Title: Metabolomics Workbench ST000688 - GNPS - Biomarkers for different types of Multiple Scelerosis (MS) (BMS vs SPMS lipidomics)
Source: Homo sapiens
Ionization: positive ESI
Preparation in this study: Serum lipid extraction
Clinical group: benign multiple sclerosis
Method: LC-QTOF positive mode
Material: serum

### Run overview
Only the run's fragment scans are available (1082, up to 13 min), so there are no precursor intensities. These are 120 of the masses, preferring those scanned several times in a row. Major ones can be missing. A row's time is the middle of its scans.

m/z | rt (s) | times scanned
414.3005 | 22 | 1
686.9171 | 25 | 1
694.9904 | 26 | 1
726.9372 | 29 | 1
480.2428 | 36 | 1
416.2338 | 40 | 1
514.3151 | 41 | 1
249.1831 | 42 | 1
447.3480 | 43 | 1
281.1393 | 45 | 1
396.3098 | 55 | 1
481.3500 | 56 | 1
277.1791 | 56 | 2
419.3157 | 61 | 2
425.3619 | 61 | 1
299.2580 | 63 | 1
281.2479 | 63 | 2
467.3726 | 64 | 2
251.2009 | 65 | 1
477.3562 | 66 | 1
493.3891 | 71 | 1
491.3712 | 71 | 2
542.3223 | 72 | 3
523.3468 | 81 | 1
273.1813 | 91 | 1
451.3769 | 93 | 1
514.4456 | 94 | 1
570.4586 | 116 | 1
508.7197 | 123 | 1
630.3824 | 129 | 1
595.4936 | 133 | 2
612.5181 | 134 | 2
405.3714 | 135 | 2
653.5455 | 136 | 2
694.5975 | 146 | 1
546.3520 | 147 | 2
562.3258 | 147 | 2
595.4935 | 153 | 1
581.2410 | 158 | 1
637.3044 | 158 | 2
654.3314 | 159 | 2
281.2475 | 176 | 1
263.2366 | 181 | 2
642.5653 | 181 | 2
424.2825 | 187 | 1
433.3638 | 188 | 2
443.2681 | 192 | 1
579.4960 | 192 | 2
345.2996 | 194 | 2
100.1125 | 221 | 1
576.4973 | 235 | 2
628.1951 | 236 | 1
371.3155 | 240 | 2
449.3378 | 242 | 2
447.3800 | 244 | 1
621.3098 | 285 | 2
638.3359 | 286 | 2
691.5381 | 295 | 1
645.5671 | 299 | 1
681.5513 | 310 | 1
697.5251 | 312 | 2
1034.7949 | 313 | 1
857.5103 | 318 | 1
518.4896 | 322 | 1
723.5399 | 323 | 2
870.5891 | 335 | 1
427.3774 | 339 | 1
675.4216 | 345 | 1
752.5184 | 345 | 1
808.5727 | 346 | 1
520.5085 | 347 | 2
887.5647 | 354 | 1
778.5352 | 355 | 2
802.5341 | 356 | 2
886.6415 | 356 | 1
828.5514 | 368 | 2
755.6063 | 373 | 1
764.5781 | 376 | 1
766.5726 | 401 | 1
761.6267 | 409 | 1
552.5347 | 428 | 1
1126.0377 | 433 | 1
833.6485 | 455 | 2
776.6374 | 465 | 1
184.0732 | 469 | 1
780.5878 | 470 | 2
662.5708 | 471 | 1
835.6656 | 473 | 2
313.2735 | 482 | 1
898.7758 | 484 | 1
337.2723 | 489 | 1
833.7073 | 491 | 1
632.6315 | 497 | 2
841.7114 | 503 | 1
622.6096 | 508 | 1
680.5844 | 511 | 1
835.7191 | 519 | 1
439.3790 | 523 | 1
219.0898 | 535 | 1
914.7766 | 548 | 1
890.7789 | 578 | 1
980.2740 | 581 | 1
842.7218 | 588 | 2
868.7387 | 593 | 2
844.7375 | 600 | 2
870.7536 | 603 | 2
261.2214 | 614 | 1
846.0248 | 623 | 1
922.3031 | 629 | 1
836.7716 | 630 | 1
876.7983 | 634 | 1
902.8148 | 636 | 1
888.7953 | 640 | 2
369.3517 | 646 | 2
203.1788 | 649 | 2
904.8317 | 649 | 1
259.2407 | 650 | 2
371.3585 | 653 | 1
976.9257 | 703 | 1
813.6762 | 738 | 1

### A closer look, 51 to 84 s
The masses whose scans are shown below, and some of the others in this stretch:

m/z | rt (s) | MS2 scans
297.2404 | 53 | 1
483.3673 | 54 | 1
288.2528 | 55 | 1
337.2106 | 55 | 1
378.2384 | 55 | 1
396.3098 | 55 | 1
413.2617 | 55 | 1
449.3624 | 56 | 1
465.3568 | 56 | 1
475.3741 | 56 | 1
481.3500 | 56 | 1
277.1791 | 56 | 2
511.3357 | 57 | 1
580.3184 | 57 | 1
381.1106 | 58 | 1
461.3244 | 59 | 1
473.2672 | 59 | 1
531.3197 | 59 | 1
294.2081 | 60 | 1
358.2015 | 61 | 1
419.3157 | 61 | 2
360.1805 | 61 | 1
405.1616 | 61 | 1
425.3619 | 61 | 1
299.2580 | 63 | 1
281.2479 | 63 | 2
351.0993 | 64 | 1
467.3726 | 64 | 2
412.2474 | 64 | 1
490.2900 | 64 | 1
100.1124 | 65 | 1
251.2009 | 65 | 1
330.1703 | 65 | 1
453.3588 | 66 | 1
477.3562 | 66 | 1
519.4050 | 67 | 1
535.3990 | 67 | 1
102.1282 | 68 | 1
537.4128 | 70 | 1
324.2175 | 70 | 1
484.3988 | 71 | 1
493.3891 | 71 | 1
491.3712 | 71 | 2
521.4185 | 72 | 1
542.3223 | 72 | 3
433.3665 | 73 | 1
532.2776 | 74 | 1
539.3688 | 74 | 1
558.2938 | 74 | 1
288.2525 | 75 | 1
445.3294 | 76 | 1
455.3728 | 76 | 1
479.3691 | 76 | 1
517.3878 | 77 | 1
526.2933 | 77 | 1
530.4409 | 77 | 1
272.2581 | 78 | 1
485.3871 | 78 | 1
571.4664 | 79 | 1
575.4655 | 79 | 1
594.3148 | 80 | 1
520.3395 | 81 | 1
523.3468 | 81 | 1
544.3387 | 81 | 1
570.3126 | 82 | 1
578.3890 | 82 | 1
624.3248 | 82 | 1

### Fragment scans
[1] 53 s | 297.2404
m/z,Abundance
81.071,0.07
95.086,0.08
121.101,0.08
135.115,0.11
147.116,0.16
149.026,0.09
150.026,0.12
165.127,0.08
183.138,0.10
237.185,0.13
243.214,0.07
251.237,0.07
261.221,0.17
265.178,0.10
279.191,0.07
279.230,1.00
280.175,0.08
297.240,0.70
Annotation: Composition C18H33O3+; not identified further. (p = 0.92). Likely class: Fatty Acyls.
Assigned peaks: 297.240 precursor; 279.230 C18H31O2+ (H2O lost); 261.221 C18H29O+ (2 H2O lost); 251.237 C17H31O+ (CH2O2 lost); 237.185 C15H25O2+ (C3H8O lost); 183.138 C11H19O2+; 165.127 C11H17O+; 147.116 C11H15+; 121.101 C9H13+; 95.086 C7H11+; 81.071 C6H9+

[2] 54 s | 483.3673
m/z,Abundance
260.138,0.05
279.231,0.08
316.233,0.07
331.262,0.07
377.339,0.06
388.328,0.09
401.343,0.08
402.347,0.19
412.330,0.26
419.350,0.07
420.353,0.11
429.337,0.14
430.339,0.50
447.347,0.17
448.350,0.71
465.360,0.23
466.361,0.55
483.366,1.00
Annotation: Losses from the precursor: 2 H2O to 447.347, 3 H2O to 429.337.

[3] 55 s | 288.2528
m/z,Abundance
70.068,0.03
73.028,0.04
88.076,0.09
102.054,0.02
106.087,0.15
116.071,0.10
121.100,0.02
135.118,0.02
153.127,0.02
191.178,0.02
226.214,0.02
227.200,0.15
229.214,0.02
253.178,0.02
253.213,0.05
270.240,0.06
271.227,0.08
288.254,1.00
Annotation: [M+H]+ of C16H33NO3; probably Lauryl diethanolamide, CCCCCCCCCCCC(=O)N(CCO)CCO or a near isomer. (p = 0.85). Likely class: Fatty Acyls.
Assigned peaks: 288.254 precursor; 271.227 C16H31O3+ (NH3 lost); 227.200 C14H27O2+ (C2H7NO lost); 191.178 C14H23+; 153.127 C10H17O+; 121.100 C9H13+; 116.071 C5H10NO2+; 102.054 C4H8NO2+; 88.076 C4H10NO+; 73.028 C3H5O2+

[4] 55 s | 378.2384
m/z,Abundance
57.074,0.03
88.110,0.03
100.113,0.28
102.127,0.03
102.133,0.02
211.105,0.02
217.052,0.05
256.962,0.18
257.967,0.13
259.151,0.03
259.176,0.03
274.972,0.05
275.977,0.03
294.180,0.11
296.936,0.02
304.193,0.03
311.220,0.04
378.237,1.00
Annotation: By mass alone: 102.127 C6H16N+, 100.113 C6H14N+.

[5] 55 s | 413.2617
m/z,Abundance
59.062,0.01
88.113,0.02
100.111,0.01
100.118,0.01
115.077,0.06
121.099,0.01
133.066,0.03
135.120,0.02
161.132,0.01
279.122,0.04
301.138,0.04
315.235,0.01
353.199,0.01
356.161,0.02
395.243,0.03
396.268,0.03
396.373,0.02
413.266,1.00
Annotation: By mass alone: 161.132 C12H17+, 100.111 C6H14N+, 59.062 C2H7N2+.

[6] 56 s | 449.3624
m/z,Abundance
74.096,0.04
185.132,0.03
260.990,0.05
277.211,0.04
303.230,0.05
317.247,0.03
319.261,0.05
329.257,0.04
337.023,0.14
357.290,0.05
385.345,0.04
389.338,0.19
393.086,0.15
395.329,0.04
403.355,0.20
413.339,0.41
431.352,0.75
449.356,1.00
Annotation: Tentative formulas, best first: C28H49O4+, score 0.94. If right, neutral C28H48O4, [M+H]+. If C28H49O4+: assigned ions: 431.352 C28H47O3+, 413.339 C28H45O2+, 403.355 C27H47O2+, 395.329 C28H43O+, 385.345 C27H45O+, 319.261 C21H35O2+, 317.247 C21H33O2+, 303.230 C20H31O2+, 185.132 C14H17+. Losses from the precursor: H2O to 431.352, 2 H2O to 413.339, CH2O2 to 403.355.

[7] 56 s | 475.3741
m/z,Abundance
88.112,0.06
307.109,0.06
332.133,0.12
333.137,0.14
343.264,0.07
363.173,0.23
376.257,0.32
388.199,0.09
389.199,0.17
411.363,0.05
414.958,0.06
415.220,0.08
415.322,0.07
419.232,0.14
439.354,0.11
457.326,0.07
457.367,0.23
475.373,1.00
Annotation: Losses from the precursor: 2 H2O to 439.354. By mass alone: 88.112 C5H14N+.

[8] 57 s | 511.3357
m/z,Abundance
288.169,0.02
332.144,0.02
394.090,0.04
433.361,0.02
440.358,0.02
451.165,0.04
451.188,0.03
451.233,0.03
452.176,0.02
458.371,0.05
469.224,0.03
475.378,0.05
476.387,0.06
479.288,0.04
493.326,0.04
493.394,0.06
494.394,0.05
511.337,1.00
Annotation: Losses from the precursor: H2O to 493.326.

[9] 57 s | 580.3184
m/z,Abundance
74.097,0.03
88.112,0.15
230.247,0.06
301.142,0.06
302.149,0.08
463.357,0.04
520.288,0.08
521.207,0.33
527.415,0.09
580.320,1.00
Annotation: By mass alone: 88.112 C5H14N+, 74.097 C4H12N+.

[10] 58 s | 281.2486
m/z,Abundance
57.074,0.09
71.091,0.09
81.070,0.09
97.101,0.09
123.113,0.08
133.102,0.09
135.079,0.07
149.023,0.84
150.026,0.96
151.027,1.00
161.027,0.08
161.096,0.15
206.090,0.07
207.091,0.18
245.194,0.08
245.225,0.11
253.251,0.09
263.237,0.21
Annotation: Losses from the precursor: H2O to 263.237. By mass alone: 97.101 C7H13+, 81.070 C6H9+.

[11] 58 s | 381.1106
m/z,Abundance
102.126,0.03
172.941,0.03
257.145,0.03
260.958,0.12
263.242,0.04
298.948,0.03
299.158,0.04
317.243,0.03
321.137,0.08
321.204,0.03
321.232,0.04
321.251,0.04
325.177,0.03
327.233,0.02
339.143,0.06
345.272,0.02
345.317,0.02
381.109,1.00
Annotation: Tentative composition C20H22KO5+. This ion alone may not settle the call.

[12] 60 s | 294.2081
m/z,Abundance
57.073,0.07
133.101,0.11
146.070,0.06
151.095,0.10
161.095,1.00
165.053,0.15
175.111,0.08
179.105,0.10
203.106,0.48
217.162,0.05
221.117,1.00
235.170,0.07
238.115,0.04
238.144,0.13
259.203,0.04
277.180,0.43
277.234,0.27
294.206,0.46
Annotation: Composition C17H28NO3+; not identified further. (p = 1.00).
Assigned peaks: 294.206 precursor; 277.180 C17H25O3+ (NH3 lost); 238.144 C13H20NO3+ (C4H8 lost); 235.170 C15H23O2+ (C2H5NO lost); 221.117 C13H17O3+ (C4H11N lost); 175.111 C12H15O+; 161.095 C11H13O+; 133.101 C10H13+

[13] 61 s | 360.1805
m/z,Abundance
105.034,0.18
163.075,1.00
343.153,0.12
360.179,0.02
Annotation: Tentatively Di(propylene glycol) dibenzoate, CC(COCC(C)OC(=O)c1ccccc1)OC(=O)c1ccccc1 or a related isomer (C20H22O5, [M+NH4]+). (p = 0.64).
Ranked candidates for C20H22O5 [M+NH4]+: Di(propylene glycol) dibenzoate, CC(COCC(C)OC(=O)c1ccccc1)OC(=O)c1ccccc1: 29%; 2-(2-benzoyloxypropoxy)propyl benzoate, CC(COC(=O)c1ccccc1)OCC(C)OC(=O)c1ccccc1: 10%; 2-(1-benzoyloxypropan-2-yloxy)propyl benzoate, CC(COC(=O)c1ccccc1)OC(C)COC(=O)c1ccccc1: 8%; 3-(3-benzoyloxypropoxy)propyl benzoate, O=C(OCCCOCCCOC(=O)c1ccccc1)c1ccccc1: 7%; none of these: 46%
Assigned peaks: 360.179 precursor; 343.153 C20H23O5+ (NH3 lost); 163.075 C10H11O2+; 105.034 C7H5O+

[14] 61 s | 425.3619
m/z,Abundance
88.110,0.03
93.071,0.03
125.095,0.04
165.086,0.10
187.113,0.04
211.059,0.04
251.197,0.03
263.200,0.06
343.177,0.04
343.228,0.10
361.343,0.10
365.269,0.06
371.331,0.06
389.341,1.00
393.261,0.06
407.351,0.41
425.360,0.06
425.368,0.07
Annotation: Ion C26H49O4+, likely [M+H]+ of C26H48O4; structure open. (p = 0.80).
Assigned peaks: 425.360 precursor; 407.351 C26H47O3+ (H2O lost); 389.341 C26H45O2+ (2 H2O lost); 371.331 C26H43O+ (3 H2O lost); 187.113 C13H15O+

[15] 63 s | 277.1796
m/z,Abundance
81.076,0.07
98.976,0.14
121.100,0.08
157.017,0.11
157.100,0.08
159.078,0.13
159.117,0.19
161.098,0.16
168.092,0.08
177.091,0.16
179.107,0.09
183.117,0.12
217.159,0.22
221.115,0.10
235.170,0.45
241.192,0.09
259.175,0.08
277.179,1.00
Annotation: Composition C17H25O3+; not identified further. (p = 0.97).
Assigned peaks: 277.179 precursor; 235.170 C15H23O2+ (C2H2O lost); 217.159 C15H21O+ (C2H4O2 lost); 183.117 C14H15+; 179.107 C11H15O2+ (C6H10O lost); 177.091 C11H13O2+; 159.117 C12H15+; 157.100 C12H13+; 121.100 C9H13+

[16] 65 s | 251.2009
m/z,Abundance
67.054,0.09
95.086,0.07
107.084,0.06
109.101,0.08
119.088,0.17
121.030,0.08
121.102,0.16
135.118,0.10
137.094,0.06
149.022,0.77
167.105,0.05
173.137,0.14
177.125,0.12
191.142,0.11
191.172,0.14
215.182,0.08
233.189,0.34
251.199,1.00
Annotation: Tentative composition C16H27O2+.

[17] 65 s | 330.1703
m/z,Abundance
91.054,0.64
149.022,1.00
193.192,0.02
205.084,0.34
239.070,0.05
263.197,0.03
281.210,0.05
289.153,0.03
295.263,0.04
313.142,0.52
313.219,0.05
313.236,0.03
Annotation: [M+NH4]+ of C19H20O4: Benzyl butyl phthalate, CCCCOC(=O)c1ccccc1C(=O)OCc1ccccc1, or an isomer much like it. (p = 0.99). Likely class: Benzene and substituted derivatives.
Assigned peaks: 313.142 C19H21O4+ (NH3 lost); 205.084 C12H13O3+; 149.022 C8H5O3+; 91.054 C7H7+

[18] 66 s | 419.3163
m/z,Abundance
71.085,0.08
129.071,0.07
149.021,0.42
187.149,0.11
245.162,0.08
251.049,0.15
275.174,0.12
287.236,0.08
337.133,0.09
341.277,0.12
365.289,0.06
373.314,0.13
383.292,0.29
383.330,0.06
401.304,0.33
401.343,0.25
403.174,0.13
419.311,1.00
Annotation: Losses from the precursor: H2O to 401.304. By mass alone: 71.085 C5H11+.

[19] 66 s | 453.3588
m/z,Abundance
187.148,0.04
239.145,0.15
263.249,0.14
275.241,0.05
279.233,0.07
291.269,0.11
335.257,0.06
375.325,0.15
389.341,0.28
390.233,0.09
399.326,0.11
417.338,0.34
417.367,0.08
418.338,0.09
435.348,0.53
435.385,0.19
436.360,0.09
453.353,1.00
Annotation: Tentative composition C27H49O5+. (p = 0.80).
Assigned peaks: 453.353 precursor; 435.348 C27H47O4+ (H2O lost); 417.338 C27H45O3+ (2 H2O lost); 399.326 C27H43O2+ (3 H2O lost); 389.341 C26H45O2+ (CH2O2 + H2O lost); 375.325 C25H43O2+ (C2H6O3 lost); 335.257 C21H35O3+; 291.269 C20H35O+; 279.233 C18H31O2+; 187.148 C14H19+

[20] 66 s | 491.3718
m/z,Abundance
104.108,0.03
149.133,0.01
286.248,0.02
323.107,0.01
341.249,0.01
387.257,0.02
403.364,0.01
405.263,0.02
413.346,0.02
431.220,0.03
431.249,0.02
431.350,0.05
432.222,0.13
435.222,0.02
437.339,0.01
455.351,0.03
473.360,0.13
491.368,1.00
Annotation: Losses from the precursor: H2O to 473.360, 2 H2O to 455.351, 3 H2O to 437.339, C2H4O2 to 431.350. By mass alone: 149.133 C11H17+, 104.108 C5H14NO+.

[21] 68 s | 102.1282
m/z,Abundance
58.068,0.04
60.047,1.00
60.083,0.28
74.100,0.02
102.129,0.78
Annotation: Tentative composition C6H16N+. Some main peaks are unassigned, so the spectrum may be mixed.

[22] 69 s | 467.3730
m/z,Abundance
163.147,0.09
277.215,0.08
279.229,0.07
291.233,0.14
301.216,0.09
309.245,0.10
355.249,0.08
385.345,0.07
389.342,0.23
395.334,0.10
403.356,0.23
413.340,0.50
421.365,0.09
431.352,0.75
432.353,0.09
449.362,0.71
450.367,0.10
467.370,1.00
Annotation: Tentative composition C28H51O5+. This scan alone may not settle the call. (p = 0.78).
Assigned peaks: 467.370 precursor; 449.362 C28H49O4+ (H2O lost); 431.352 C28H47O3+ (2 H2O lost); 421.365 C27H49O3+ (CH2O2 lost); 413.340 C28H45O2+ (3 H2O lost); 403.356 C27H47O2+ (CH2O2 + H2O lost); 389.342 C26H45O2+ (C2H6O3 lost); 385.345 C27H45O+; 355.249 C20H35O5+; 291.233 C19H31O2+; 277.215 C18H29O2+; 163.147 C12H19+

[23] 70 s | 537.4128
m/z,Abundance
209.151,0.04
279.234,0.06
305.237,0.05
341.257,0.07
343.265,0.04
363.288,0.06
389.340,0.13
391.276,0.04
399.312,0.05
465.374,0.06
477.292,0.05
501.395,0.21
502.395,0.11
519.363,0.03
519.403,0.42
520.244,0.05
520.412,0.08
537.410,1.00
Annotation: Losses from the precursor: H2O to 519.403, 2 H2O to 501.395.

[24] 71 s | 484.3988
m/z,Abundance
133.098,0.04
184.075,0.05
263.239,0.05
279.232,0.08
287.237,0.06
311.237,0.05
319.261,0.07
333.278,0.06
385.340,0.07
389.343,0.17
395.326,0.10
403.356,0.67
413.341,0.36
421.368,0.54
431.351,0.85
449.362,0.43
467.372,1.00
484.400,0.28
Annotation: Tentative composition C28H54NO5+. (p = 0.69).
Assigned peaks: 484.400 precursor; 467.372 C28H51O5+ (NH3 lost); 449.362 C28H49O4+ (H2O + NH3 lost); 431.351 C28H47O3+ (2 H2O + NH3 lost); 421.368 C27H49O3+ (CH5NO2 lost); 413.341 C28H45O2+; 403.356 C27H47O2+; 389.343 C26H45O2+; 279.232 C18H31O2+

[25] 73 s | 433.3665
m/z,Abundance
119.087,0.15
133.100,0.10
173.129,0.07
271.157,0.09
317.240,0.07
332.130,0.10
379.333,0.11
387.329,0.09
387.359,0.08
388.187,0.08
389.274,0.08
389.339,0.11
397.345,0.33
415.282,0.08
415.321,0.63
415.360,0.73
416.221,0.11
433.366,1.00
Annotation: Ion C28H49O3+, likely [M+H]+ of C28H48O3; structure open.

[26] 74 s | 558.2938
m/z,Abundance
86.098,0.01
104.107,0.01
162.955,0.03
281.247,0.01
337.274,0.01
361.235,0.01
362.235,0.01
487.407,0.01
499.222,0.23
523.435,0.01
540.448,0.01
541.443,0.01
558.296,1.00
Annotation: Likely the lipid LPC 18:2 (C26H50NO7P, [M+K]+). (p = 0.76).
Assigned peaks: 558.296 precursor; 499.222 C23H41KO7P+ (C3H9N lost); 337.274 C21H37O3+; 162.955 C2H5KO4P+; 104.107 C5H14NO+

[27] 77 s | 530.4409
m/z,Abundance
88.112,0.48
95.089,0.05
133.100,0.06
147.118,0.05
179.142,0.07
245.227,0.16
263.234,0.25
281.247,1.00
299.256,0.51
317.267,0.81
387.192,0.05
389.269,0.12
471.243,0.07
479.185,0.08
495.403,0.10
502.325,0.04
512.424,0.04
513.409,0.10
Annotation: Composition C30H60NO6+; not identified further. (p = 0.96).
Assigned peaks: 495.403 C30H55O5+ (H2O + NH3 lost); 317.267 C18H37O4+; 299.256 C18H35O3+; 281.247 C18H33O2+; 245.227 C18H29+; 147.118 C11H15+

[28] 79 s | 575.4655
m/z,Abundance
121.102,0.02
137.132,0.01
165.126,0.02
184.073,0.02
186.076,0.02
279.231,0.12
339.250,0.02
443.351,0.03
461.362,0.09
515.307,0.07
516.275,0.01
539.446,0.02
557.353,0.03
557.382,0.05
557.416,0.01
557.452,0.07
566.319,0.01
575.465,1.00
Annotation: Tentative composition C36H63O5+. (p = 0.54).
Assigned peaks: 575.465 precursor; 557.452 C36H61O4+ (H2O lost); 539.446 C36H59O3+ (2 H2O lost); 461.362 C29H49O4+; 443.351 C29H47O3+; 279.231 C18H31O2+; 137.132 C10H17+

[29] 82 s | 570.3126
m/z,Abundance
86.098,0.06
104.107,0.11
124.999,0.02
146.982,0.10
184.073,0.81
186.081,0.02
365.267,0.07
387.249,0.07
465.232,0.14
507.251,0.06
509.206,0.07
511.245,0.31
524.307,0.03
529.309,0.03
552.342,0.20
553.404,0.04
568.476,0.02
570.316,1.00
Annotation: Tentative composition C27H50NNaO8P+. This ion alone may not settle the call. (p = 0.80).
Assigned peaks: 570.316 precursor; 511.245 C24H41NaO8P+ (C3H9N lost); 146.982 C2H5NaO4P+; 104.107 C5H14NO+

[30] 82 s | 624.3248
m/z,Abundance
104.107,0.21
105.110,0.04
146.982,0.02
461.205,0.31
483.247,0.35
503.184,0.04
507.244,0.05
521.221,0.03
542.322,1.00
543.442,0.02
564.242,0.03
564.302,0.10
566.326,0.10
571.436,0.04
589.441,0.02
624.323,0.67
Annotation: A weak lead: PC 22:4;O, C30H52NO9P, [M+Na]+. (p = 0.62).
Assigned peaks: 624.323 precursor; 564.302 C28H48NNaO7P+ (C2H4O2 lost); 461.205 C23H35NaO6P+; 104.107 C5H14NO+

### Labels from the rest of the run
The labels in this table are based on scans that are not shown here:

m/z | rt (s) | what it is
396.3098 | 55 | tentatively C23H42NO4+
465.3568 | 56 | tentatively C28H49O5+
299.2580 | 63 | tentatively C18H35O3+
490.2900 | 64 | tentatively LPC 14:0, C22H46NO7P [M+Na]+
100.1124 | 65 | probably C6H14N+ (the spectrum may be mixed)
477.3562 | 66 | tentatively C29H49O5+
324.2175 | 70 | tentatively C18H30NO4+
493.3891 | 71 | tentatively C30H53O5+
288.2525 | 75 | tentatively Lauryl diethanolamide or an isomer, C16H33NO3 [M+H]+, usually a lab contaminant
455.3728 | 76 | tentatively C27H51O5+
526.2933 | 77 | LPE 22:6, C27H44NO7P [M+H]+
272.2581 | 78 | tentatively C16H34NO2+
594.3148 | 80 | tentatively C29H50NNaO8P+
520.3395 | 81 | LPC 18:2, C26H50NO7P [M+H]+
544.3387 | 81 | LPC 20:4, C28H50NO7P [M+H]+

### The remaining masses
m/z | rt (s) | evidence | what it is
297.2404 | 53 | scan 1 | C18H33O3+
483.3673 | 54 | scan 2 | no label
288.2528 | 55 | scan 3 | likely Lauryl diethanolamide or an isomer, C16H33NO3 [M+H]+, usually a lab contaminant
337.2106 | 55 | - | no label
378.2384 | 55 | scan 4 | no label
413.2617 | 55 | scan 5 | no label
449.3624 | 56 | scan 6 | no label
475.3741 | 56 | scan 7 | no label
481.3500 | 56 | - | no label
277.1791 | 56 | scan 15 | C17H25O3+
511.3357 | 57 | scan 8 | no label
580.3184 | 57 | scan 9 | no label
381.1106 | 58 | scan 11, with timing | probably [M+K]+ of the molecule that gives 360.1805 (tentatively Di(propylene glycol) dibenzoate or an isomer), usually a lab contaminant
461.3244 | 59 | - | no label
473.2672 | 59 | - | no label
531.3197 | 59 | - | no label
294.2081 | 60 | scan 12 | C17H28NO3+
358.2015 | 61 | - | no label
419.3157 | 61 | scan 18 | no label
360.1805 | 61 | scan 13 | tentatively Di(propylene glycol) dibenzoate or an isomer, C20H22O5 [M+NH4]+, usually a lab contaminant
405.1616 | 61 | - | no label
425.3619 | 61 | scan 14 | probably C26H48O4 [M+H]+
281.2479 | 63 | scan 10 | no label
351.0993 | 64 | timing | probably [M+K]+ of the molecule that gives 330.1703 (Benzyl butyl phthalate or an isomer), usually a lab contaminant
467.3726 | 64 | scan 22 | tentatively C28H51O5+
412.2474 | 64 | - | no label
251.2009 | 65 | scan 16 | tentatively C16H27O2+
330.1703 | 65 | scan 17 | Benzyl butyl phthalate or an isomer, C19H20O4 [M+NH4]+, usually a lab contaminant
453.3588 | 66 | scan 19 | tentatively C27H49O5+
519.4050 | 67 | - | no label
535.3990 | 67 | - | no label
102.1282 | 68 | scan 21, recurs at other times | tentatively C6H16N+ (the spectrum may be mixed) (perhaps background, or a peak's tail)
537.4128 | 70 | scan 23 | no label
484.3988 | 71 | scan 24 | tentatively C28H54NO5+
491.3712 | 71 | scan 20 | no label
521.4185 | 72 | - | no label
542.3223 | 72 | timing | probably [M+Na]+ of the molecule that gives 558.2938 (likely LPC 18:2)
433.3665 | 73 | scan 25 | probably C28H48O3 [M+H]+
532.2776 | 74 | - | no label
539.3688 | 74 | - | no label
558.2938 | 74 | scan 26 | likely LPC 18:2, C26H50NO7P [M+K]+
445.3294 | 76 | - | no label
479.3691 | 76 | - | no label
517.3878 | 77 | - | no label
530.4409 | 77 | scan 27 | C30H60NO6+
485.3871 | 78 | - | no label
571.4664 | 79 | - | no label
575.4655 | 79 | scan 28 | tentatively C36H63O5+
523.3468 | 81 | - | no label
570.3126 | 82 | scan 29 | tentatively C27H50NNaO8P+
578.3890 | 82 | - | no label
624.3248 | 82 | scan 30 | tentatively PC 22:4;O, C30H52NO9P [M+Na]+

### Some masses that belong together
- At 61 s, 2 masses probably come from one molecule, tentatively Di(propylene glycol) dibenzoate or an isomer (C20H22O5), usually a lab contaminant: 360.1805 [M+NH4]+ and 381.1106 [M+K]+.
- At 65 s, 2 masses probably come from one molecule, Benzyl butyl phthalate or an isomer (C19H20O4), usually a lab contaminant: 330.1703 [M+NH4]+ and 351.0993 [M+K]+.
- At 74 s, 2 masses probably come from one molecule, likely LPC 18:2 (C26H50NO7P): 558.2938 [M+K]+ and 542.3223 [M+Na]+.